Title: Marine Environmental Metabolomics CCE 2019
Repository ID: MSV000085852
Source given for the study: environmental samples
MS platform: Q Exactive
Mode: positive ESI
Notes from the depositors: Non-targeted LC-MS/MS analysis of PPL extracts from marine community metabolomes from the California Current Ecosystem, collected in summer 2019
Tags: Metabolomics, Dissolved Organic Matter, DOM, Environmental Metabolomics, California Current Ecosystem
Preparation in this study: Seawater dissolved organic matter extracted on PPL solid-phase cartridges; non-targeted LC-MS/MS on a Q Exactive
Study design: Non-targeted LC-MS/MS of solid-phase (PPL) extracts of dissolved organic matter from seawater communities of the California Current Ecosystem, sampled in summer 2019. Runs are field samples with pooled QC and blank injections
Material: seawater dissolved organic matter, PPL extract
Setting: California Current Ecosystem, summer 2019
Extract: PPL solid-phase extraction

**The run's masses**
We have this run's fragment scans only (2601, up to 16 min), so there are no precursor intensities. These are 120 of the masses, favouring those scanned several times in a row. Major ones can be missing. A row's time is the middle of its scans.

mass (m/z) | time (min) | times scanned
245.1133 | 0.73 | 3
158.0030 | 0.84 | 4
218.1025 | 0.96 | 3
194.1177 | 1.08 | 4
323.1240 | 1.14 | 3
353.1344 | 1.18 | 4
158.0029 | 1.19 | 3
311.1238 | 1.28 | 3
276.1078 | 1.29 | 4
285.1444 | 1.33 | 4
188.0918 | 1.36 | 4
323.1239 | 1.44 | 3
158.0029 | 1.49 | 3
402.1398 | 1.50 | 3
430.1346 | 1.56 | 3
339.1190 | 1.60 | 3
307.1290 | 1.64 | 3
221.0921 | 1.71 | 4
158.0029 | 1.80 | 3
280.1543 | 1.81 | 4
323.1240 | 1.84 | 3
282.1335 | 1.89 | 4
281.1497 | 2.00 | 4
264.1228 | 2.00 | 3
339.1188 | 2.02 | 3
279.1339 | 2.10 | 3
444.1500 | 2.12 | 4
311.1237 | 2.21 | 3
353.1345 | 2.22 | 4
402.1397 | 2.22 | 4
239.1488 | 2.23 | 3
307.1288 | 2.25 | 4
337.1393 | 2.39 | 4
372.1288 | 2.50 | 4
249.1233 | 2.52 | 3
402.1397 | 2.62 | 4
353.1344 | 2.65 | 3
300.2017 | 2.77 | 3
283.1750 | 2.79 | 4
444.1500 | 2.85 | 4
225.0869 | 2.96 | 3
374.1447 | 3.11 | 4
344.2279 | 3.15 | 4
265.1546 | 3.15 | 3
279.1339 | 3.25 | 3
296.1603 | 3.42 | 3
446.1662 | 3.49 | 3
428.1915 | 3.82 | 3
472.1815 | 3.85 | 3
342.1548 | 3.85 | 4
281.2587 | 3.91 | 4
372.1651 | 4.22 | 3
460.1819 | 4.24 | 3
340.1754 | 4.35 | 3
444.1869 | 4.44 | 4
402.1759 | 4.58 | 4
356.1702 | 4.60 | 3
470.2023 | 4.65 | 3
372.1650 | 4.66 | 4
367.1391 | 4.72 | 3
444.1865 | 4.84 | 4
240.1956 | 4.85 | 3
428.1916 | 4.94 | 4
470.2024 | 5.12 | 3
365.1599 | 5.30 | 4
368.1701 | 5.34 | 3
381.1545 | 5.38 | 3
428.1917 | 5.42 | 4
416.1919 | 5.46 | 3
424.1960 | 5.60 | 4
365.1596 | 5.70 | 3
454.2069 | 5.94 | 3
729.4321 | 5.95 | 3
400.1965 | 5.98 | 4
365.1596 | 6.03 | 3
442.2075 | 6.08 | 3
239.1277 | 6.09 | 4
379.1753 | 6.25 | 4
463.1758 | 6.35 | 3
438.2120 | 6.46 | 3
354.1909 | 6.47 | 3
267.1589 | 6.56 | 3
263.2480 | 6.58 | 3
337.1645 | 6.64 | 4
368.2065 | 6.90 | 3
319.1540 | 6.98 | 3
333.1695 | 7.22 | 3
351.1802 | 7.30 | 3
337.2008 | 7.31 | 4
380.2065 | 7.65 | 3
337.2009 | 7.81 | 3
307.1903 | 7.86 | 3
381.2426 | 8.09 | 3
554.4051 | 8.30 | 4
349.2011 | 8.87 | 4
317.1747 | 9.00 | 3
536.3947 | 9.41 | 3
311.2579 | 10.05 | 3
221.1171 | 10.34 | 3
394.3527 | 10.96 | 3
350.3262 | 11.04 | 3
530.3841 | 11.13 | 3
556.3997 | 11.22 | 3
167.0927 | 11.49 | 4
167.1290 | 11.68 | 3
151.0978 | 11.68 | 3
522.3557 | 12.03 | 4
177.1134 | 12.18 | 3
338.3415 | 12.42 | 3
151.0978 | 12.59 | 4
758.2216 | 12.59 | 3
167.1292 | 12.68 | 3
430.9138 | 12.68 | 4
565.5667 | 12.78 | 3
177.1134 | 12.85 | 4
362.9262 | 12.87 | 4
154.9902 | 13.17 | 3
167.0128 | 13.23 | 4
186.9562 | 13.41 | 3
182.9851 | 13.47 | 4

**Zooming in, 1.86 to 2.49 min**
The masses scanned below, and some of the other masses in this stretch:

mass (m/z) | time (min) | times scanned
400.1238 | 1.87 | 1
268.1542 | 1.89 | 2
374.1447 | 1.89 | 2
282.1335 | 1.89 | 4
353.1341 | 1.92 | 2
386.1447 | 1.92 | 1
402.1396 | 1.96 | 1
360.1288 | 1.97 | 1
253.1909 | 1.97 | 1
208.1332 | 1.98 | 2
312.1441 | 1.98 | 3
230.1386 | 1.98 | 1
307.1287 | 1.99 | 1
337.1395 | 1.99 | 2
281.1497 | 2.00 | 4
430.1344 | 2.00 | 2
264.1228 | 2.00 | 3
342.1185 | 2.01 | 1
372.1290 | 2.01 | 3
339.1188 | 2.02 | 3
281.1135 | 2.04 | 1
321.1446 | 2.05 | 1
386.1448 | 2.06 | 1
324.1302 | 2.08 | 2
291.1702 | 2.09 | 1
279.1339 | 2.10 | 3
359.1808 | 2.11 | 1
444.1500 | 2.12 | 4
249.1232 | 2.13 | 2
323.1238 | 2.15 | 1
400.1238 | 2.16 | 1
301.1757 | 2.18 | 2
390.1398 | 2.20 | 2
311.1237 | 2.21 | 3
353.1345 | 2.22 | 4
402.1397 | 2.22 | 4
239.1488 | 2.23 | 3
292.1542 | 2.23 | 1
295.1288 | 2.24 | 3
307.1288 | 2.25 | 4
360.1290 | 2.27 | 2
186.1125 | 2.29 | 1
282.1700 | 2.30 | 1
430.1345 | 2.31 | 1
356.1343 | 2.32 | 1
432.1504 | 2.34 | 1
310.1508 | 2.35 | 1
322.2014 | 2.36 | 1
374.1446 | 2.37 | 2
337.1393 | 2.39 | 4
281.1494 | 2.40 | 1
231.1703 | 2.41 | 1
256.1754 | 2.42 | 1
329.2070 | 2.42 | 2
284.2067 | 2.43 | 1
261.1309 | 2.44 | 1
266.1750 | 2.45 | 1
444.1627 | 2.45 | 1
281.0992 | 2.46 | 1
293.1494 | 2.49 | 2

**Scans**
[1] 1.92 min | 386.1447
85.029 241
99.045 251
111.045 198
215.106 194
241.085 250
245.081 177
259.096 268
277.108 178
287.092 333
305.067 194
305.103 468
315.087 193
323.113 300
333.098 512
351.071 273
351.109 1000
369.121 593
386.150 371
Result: Likely formula C17H20O9 ([M+NH4]+, ion C17H24NO9+).
Peaks:
- m/z 85.029 C4H5O2+
- m/z 99.045 C5H7O2+
- m/z 111.045 C6H7O2+
- m/z 245.081 C14H13O4+
- m/z 277.108 C15H17O5+
- m/z 287.092 C16H15O5+
- m/z 305.067 C15H13O7+
- m/z 305.103 C16H17O6+
- m/z 315.087 C17H15O6+
- m/z 323.113 C16H19O7+
- m/z 333.098 C17H17O7+
- m/z 351.109 C17H19O8+
- m/z 386.150 C17H24NO9+ (precursor)

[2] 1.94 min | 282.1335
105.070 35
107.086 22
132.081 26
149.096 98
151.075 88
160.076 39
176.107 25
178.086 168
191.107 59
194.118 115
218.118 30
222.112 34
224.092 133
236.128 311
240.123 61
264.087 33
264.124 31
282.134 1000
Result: Likely formula C14H19NO5 ([M+H]+, ion C14H20NO5+). Class: Carboxylic acids and derivatives.
Peaks:
- m/z 105.070 C8H9+
- m/z 107.086 C8H11+
- m/z 132.081 C9H10N+
- m/z 149.096 C10H13O+
- m/z 151.075 C9H11O2+
- m/z 160.076 C10H10NO+
- m/z 176.107 C11H14NO+
- m/z 178.086 C10H12NO2+
- m/z 191.107 C12H15O2+
- m/z 194.118 C11H16NO2+
- m/z 218.118 C13H16NO2+
- m/z 224.092 C11H14NO4+
- m/z 236.128 C13H18NO3+
- m/z 240.123 C12H18NO4+
- m/z 264.124 C14H18NO4+
- m/z 282.134 C14H20NO5+ (precursor)
Ranked candidates for C14H19NO5 [M+H]+:
- 22% CC(=O)C=CC=C(C)C1CNC(C(=O)O)C1CC(=O)O (in silico)
- 78% other

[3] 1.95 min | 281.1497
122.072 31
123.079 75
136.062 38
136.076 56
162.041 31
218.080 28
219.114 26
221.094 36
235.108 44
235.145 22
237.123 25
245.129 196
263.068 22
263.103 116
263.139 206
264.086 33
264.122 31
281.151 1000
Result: Composition C14H21N2O4+; not identified further.
Peaks:
- m/z 136.076 C8H10NO+
- m/z 219.114 C12H15N2O2+
- m/z 235.108 C12H15N2O3+
- m/z 235.145 C13H19N2O2+
- m/z 237.123 C12H17N2O3+
- m/z 245.129 C14H17N2O2+
- m/z 263.139 C14H19N2O3+
- m/z 281.151 C14H21N2O4+ (precursor)

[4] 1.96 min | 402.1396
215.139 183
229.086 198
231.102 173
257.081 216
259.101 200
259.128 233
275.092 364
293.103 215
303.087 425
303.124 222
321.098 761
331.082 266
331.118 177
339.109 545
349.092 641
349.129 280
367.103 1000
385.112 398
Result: Likely formula C17H20O10 ([M+NH4]+, ion C17H24NO10+).
Peaks:
- m/z 229.086 C14H13O3+
- m/z 231.102 C14H15O3+
- m/z 257.081 C15H13O4+
- m/z 275.092 C15H15O5+
- m/z 293.103 C15H17O6+
- m/z 303.087 C16H15O6+
- m/z 321.098 C16H17O7+
- m/z 331.082 C17H15O7+
- m/z 339.109 C16H19O8+
- m/z 349.092 C17H17O8+
- m/z 367.103 C17H19O9+

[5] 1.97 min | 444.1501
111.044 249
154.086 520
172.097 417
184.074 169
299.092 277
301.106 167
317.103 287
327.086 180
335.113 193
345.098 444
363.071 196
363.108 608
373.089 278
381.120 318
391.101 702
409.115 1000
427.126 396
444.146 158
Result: Composition C19H26NO11+; not identified further.
Peaks:
- m/z 111.044 C6H7O2+
- m/z 154.086 C8H12NO2+
- m/z 172.097 C8H14NO3+
- m/z 299.092 C17H15O5+
- m/z 317.103 C17H17O6+
- m/z 335.113 C17H19O7+
- m/z 345.098 C18H17O7+
- m/z 363.108 C18H19O8+
- m/z 381.120 C18H21O9+
- m/z 409.115 C19H21O10+

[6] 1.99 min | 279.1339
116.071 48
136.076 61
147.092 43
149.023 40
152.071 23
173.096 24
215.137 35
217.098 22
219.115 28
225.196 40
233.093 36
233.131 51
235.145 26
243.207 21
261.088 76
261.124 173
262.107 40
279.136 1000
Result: Composition C14H19N2O4+; not identified further.
Peaks:
- m/z 116.071 C5H10NO2+
- m/z 136.076 C8H10NO+
- m/z 147.092 C9H11N2+
- m/z 149.023 C8H5O3+
- m/z 152.071 C8H10NO2+
- m/z 173.096 C12H13O+
- m/z 217.098 C12H13N2O2+
- m/z 233.093 C12H13N2O3+
- m/z 235.145 C13H19N2O2+
- m/z 261.124 C14H17N2O3+
- m/z 279.136 C14H19N2O4+ (precursor)

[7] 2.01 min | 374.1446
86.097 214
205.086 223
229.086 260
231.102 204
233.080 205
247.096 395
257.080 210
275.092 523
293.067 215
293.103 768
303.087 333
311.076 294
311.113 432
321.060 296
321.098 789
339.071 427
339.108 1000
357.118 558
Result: Composition C16H24NO9+; not identified further.
Peaks:
- m/z 205.086 C12H13O3+
- m/z 229.086 C14H13O3+
- m/z 231.102 C14H15O3+
- m/z 247.096 C14H15O4+
- m/z 275.092 C15H15O5+
- m/z 293.067 C14H13O7+
- m/z 293.103 C15H17O6+
- m/z 303.087 C16H15O6+
- m/z 311.113 C15H19O7+
- m/z 321.098 C16H17O7+
- m/z 339.108 C16H19O8+
- m/z 357.118 C16H21O9+

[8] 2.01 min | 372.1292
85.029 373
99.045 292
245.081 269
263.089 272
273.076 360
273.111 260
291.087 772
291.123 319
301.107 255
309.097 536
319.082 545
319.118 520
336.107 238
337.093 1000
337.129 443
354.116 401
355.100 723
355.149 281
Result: Composition C16H22NO9+; not identified further.
Peaks:
- m/z 85.029 C4H5O2+
- m/z 99.045 C5H7O2+
- m/z 245.081 C14H13O4+
- m/z 273.076 C15H13O5+
- m/z 291.087 C15H15O6+
- m/z 319.082 C16H15O7+
- m/z 337.093 C16H17O8+

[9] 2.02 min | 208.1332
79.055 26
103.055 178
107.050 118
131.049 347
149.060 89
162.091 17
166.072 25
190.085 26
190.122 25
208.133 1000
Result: Composition C12H18NO2+; not identified further.
Peaks:
- m/z 79.055 C6H7+
- m/z 103.055 C8H7+
- m/z 107.050 C7H7O+
- m/z 131.049 C9H7O+
- m/z 149.060 C9H9O2+
- m/z 162.091 C10H12NO+
- m/z 190.122 C12H16NO+
- m/z 208.133 C12H18NO2+ (precursor)

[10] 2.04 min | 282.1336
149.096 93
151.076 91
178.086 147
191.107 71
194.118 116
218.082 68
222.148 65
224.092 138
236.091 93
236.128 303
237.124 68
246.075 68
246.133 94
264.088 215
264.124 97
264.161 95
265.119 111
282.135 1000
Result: Composition C14H20NO5+; not identified further. This ion alone may not settle the call.
Peaks:
- m/z 149.096 C10H13O+
- m/z 151.076 C9H11O2+
- m/z 178.086 C10H12NO2+
- m/z 191.107 C12H15O2+
- m/z 194.118 C11H16NO2+
- m/z 218.082 C12H12NO3+
- m/z 224.092 C11H14NO4+
- m/z 236.128 C13H18NO3+
- m/z 264.124 C14H18NO4+
- m/z 282.135 C14H20NO5+ (precursor)

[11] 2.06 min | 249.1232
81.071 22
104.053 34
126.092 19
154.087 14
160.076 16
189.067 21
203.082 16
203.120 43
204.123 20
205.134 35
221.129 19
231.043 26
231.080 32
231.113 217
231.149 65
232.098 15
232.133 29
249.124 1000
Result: Composition C13H17N2O3+; not identified further.
Peaks:
- m/z 81.071 C6H9+
- m/z 126.092 C7H12NO+
- m/z 154.087 C8H12NO2+
- m/z 160.076 C10H10NO+
- m/z 189.067 C10H9N2O2+
- m/z 203.082 C11H11N2O2+
- m/z 205.134 C12H17N2O+
- m/z 221.129 C12H17N2O2+
- m/z 231.113 C13H15N2O2+
- m/z 232.098 C13H14NO3+
- m/z 249.124 C13H17N2O3+ (precursor)

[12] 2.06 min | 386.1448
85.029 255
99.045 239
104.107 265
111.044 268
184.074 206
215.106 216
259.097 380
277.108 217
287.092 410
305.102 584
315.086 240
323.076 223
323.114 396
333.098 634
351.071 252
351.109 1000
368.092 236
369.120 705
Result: Composition C17H24NO9+; not identified further.
Peaks:
- m/z 85.029 C4H5O2+
- m/z 99.045 C5H7O2+
- m/z 111.044 C6H7O2+
- m/z 259.097 C15H15O4+
- m/z 277.108 C15H17O5+
- m/z 287.092 C16H15O5+
- m/z 305.102 C16H17O6+
- m/z 315.086 C17H15O6+
- m/z 323.076 C15H15O8+
- m/z 323.114 C16H19O7+
- m/z 333.098 C17H17O7+
- m/z 351.109 C17H19O8+
- m/z 369.120 C17H21O9+

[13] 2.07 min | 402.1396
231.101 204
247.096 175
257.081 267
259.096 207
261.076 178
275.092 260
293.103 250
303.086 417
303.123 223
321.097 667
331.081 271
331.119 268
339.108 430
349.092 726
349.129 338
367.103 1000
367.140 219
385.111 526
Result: Likely formula C17H20O10 ([M+NH4]+, ion C17H24NO10+).
Peaks:
- m/z 231.101 C14H15O3+
- m/z 257.081 C15H13O4+
- m/z 261.076 C14H13O5+
- m/z 275.092 C15H15O5+
- m/z 293.103 C15H17O6+
- m/z 303.086 C16H15O6+
- m/z 321.097 C16H17O7+
- m/z 339.108 C16H19O8+
- m/z 367.103 C17H19O9+

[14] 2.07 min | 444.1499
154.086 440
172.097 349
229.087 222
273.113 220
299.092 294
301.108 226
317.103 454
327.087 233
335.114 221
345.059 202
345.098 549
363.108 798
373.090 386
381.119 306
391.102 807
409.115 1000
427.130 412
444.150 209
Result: Composition C19H26NO11+; not identified further.
Peaks:
- m/z 154.086 C8H12NO2+
- m/z 172.097 C8H14NO3+
- m/z 229.087 C14H13O3+
- m/z 273.113 C16H17O4+
- m/z 299.092 C17H15O5+
- m/z 301.108 C17H17O5+
- m/z 317.103 C17H17O6+
- m/z 327.087 C18H15O6+
- m/z 335.114 C17H19O7+
- m/z 345.098 C18H17O7+
- m/z 363.108 C18H19O8+
- m/z 381.119 C18H21O9+
- m/z 409.115 C19H21O10+
- m/z 444.150 C19H26NO11+ (precursor)

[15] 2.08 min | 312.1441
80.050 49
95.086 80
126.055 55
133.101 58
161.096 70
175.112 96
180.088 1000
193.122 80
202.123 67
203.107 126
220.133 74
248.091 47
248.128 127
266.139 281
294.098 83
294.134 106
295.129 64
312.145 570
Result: Likely formula C15H21NO6 ([M+H]+, ion C15H22NO6+).
Peaks:
- m/z 80.050 C5H6N+
- m/z 95.086 C7H11+
- m/z 126.055 C6H8NO2+
- m/z 161.096 C11H13O+
- m/z 175.112 C12H15O+
- m/z 180.088 C6H14NO5+
- m/z 193.122 C12H17O2+
- m/z 202.123 C13H16NO+
- m/z 203.107 C13H15O2+
- m/z 220.133 C13H18NO2+
- m/z 248.128 C14H18NO3+
- m/z 266.139 C14H20NO4+
- m/z 294.134 C15H20NO5+
- m/z 312.145 C15H22NO6+ (precursor)
Ranked candidates for C15H21NO6 [M+H]+:
- 23% Domoic acid, CC(=CC=CC(C)C(=O)O)C1CNC(C(=O)O)C1CC(=O)O
- 77% other

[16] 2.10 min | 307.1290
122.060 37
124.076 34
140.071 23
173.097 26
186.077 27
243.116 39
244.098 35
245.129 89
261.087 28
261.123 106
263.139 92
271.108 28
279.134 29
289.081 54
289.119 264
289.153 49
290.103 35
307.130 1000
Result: Composition C15H19N2O5+; not identified further.
Peaks:
- m/z 122.060 C7H8NO+
- m/z 124.076 C7H10NO+
- m/z 140.071 C7H10NO2+
- m/z 173.097 C12H13O+
- m/z 186.077 C8H12NO4+
- m/z 244.098 C14H14NO3+
- m/z 245.129 C14H17N2O2+
- m/z 261.087 C13H13N2O4+
- m/z 261.123 C14H17N2O3+
- m/z 263.139 C14H19N2O3+
- m/z 279.134 C14H19N2O4+
- m/z 289.119 C15H17N2O4+
- m/z 290.103 C15H16NO5+
- m/z 307.130 C15H19N2O5+ (precursor)

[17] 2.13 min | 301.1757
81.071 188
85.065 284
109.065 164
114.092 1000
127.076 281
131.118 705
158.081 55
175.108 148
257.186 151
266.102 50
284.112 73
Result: Tentative composition C14H25N2O5+.
Peaks:
- m/z 81.071 C6H9+
- m/z 85.065 C5H9O+
- m/z 109.065 C7H9O+
- m/z 114.092 C6H12NO+
- m/z 127.076 C7H11O2+
- m/z 131.118 C6H15N2O+
- m/z 158.081 C7H12NO3+
- m/z 175.108 C7H15N2O3+
- m/z 257.186 C13H25N2O3+

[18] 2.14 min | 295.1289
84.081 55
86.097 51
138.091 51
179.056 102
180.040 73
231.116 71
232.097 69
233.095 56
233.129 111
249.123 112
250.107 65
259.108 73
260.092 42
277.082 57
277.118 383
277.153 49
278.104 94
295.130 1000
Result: Composition C14H19N2O5+; not identified further.
Peaks:
- m/z 84.081 C5H10N+
- m/z 86.097 C5H12N+
- m/z 138.091 C8H12NO+
- m/z 232.097 C13H14NO3+
- m/z 233.129 C13H17N2O2+
- m/z 249.123 C13H17N2O3+
- m/z 259.108 C14H15N2O3+
- m/z 260.092 C14H14NO4+
- m/z 277.118 C14H17N2O4+
- m/z 278.104 C14H16NO5+
- m/z 295.130 C14H19N2O5+ (precursor)

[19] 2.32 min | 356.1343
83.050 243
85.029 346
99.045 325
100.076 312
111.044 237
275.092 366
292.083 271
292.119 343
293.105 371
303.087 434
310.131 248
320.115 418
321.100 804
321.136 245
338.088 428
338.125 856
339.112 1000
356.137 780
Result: Tentative composition C16H22NO8+.
Peaks:
- m/z 83.050 C5H7O+
- m/z 85.029 C4H5O2+
- m/z 99.045 C5H7O2+
- m/z 100.076 C5H10NO+
- m/z 111.044 C6H7O2+
- m/z 275.092 C15H15O5+
- m/z 292.083 C14H14NO6+
- m/z 292.119 C15H18NO5+
- m/z 303.087 C16H15O6+
- m/z 320.115 C16H18NO6+
- m/z 338.125 C16H20NO7+
- m/z 356.137 C16H22NO8+ (precursor)

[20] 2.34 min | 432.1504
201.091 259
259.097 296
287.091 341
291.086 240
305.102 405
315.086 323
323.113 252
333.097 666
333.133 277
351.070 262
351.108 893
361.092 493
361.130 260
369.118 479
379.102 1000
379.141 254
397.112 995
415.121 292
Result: Likely formula C18H22O11 ([M+NH4]+, ion C18H26NO11+).
Peaks:
- m/z 201.091 C13H13O2+
- m/z 259.097 C15H15O4+
- m/z 287.091 C16H15O5+
- m/z 305.102 C16H17O6+
- m/z 323.113 C16H19O7+
- m/z 333.097 C17H17O7+
- m/z 351.108 C17H19O8+

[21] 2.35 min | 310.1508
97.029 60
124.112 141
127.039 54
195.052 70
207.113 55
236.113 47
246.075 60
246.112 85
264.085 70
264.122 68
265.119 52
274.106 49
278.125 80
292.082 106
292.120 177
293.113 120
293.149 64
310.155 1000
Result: Losses from the precursor: CH4O to 278.125. Low-mass fragments fit 97.029 C5H5O2+. No confident formula. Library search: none.

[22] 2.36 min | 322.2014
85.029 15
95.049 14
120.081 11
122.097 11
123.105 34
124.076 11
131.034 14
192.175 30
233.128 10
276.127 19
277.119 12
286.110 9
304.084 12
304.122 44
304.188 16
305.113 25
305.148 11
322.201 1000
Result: Tentative composition C18H28NO4+.
Peaks:
- m/z 85.029 C4H5O2+
- m/z 95.049 C6H7O+
- m/z 120.081 C8H10N+
- m/z 122.097 C8H12N+
- m/z 124.076 C7H10NO+
- m/z 131.034 C5H7O4+
- m/z 192.175 C13H22N+
- m/z 322.201 C18H28NO4+ (precursor)

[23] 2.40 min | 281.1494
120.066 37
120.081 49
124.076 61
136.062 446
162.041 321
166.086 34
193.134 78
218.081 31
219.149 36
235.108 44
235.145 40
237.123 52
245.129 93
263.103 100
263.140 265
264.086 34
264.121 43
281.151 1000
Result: Tentative composition C14H21N2O4+.

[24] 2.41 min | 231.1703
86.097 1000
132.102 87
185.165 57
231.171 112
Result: [M+H]+ of C11H22N2O3; a weak lead is H-Ile-Val-OH, CCC(C)C(N)C(=O)NC(C(=O)O)C(C)C or something close to it. Class: Carboxylic acids and derivatives.
Peaks:
- m/z 86.097 C5H12N+
- m/z 132.102 C6H14NO2+
- m/z 185.165 C10H21N2O+
- m/z 231.171 C11H23N2O3+ (precursor)

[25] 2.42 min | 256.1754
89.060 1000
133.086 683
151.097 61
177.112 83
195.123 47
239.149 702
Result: [M+NH4]+ of C10H22O6: pentaethylene glycol, OCCOCCOCCOCCOCCO. Class: Organooxygen compounds.
Peaks:
- m/z 89.060 C4H9O2+ (piece *CCOCCO)
- m/z 151.097 C6H15O4+ (piece *OCCOCCOCCO)
- m/z 177.112 C8H17O4+ (piece *CCOCCOCCOCCO)
- m/z 195.123 C8H19O5+ (piece *OCCOCCOCCOCCO)
- m/z 239.149 C10H23O6+
Ranked candidates for C10H22O6 [M+NH4]+:
- 91% pentaethylene glycol, OCCOCCOCCOCCOCCO
- 9% other

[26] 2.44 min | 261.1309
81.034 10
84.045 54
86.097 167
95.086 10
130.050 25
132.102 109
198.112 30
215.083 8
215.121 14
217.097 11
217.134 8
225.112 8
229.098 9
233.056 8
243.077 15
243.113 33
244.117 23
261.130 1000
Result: Comes out with scan 25, and the two masses fit one molecule, C10H22O6, as [M+NH4]+ there and [M+Na]+ here. From this scan alone: Low-mass fragments fit 132.102 C6H14NO2+, 95.086 C7H11+, 86.097 C5H12N+, 84.045 C4H6NO+. Commonly read as 86.097 (leucine or isoleucine immonium), 84.045 (glutamate or glutamine fragment), though other structures fit. No confident formula. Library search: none.

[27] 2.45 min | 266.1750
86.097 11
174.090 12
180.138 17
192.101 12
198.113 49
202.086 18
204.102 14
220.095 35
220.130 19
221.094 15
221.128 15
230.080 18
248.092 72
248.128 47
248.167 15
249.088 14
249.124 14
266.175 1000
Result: Composition C15H24NO3+; not identified further.

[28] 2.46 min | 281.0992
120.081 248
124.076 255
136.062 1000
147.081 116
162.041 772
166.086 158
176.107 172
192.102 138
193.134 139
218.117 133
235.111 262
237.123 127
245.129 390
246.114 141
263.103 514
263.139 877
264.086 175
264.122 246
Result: Low-mass fragments fit 162.041 C6H4N5O+, 136.062 C5H6N5+, 120.081 C8H10N+. Commonly read as 136.062 (protonated adenine), 120.081 (phenylalanine immonium), though other structures fit. No confident formula. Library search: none.

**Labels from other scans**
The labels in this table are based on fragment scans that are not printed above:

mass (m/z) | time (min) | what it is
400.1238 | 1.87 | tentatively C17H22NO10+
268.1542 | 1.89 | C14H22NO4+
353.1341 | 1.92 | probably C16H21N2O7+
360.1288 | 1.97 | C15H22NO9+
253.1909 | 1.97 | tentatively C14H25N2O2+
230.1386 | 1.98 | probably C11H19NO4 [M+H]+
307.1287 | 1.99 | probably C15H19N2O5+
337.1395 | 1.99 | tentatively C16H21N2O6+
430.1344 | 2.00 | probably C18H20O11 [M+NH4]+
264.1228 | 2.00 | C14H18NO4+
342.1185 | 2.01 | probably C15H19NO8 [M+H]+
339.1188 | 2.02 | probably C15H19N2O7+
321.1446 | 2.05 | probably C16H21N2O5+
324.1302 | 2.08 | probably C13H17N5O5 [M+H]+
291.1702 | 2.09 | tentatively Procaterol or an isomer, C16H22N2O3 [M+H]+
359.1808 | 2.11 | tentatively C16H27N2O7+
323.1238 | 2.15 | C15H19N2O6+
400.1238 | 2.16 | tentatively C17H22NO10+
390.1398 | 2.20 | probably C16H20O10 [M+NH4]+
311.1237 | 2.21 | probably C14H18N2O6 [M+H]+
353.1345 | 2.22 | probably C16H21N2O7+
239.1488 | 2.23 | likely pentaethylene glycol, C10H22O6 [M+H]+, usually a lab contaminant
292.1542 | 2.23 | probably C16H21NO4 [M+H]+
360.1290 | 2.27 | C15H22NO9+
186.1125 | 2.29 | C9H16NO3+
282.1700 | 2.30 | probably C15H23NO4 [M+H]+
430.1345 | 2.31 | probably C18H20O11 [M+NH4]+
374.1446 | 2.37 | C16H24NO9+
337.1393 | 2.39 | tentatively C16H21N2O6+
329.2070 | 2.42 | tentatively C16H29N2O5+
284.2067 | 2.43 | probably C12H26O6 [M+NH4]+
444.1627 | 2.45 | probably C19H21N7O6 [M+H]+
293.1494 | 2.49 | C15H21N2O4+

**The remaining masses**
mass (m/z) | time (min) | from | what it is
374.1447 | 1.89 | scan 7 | C16H24NO9+
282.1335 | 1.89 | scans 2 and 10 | probably C14H19NO5 [M+H]+
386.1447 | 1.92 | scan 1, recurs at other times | probably C17H20O9 [M+NH4]+ (perhaps background, or a peak's tail)
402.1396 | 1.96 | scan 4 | probably C17H20O10 [M+NH4]+
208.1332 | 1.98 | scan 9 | C12H18NO2+
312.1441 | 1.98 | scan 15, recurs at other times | probably C15H21NO6 [M+H]+ (perhaps background, or a peak's tail)
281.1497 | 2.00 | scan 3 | C14H21N2O4+
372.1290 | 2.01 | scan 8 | C16H22NO9+
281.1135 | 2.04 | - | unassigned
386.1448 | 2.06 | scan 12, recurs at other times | C17H24NO9+ (perhaps background, or a peak's tail)
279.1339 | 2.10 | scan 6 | C14H19N2O4+
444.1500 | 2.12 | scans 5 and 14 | C19H26NO11+
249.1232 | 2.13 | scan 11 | C13H17N2O3+
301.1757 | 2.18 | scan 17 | tentatively C14H25N2O5+
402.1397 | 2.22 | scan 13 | probably C17H20O10 [M+NH4]+
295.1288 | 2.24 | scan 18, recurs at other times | C14H19N2O5+ (perhaps background, or a peak's tail)
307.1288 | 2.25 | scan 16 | C15H19N2O5+
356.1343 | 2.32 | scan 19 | tentatively C16H22NO8+
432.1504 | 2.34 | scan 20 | probably C18H22O11 [M+NH4]+
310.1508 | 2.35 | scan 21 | unassigned
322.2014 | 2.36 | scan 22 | tentatively C18H28NO4+
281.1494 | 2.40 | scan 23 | tentatively C14H21N2O4+
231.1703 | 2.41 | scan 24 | tentatively H-Ile-Val-OH or an isomer, C11H22N2O3 [M+H]+
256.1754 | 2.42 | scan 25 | pentaethylene glycol, C10H22O6 [M+NH4]+, usually a lab contaminant
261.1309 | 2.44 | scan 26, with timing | probably [M+Na]+ of the molecule that gives 256.1754 (pentaethylene glycol), usually a lab contaminant
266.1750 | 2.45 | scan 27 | probably C15H24NO3+
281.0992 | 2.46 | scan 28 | unassigned

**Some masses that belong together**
- At 2.42 min, 2 masses probably come from one molecule, pentaethylene glycol (C10H22O6), usually a lab contaminant: 256.1754 [M+NH4]+ and 261.1309 [M+Na]+.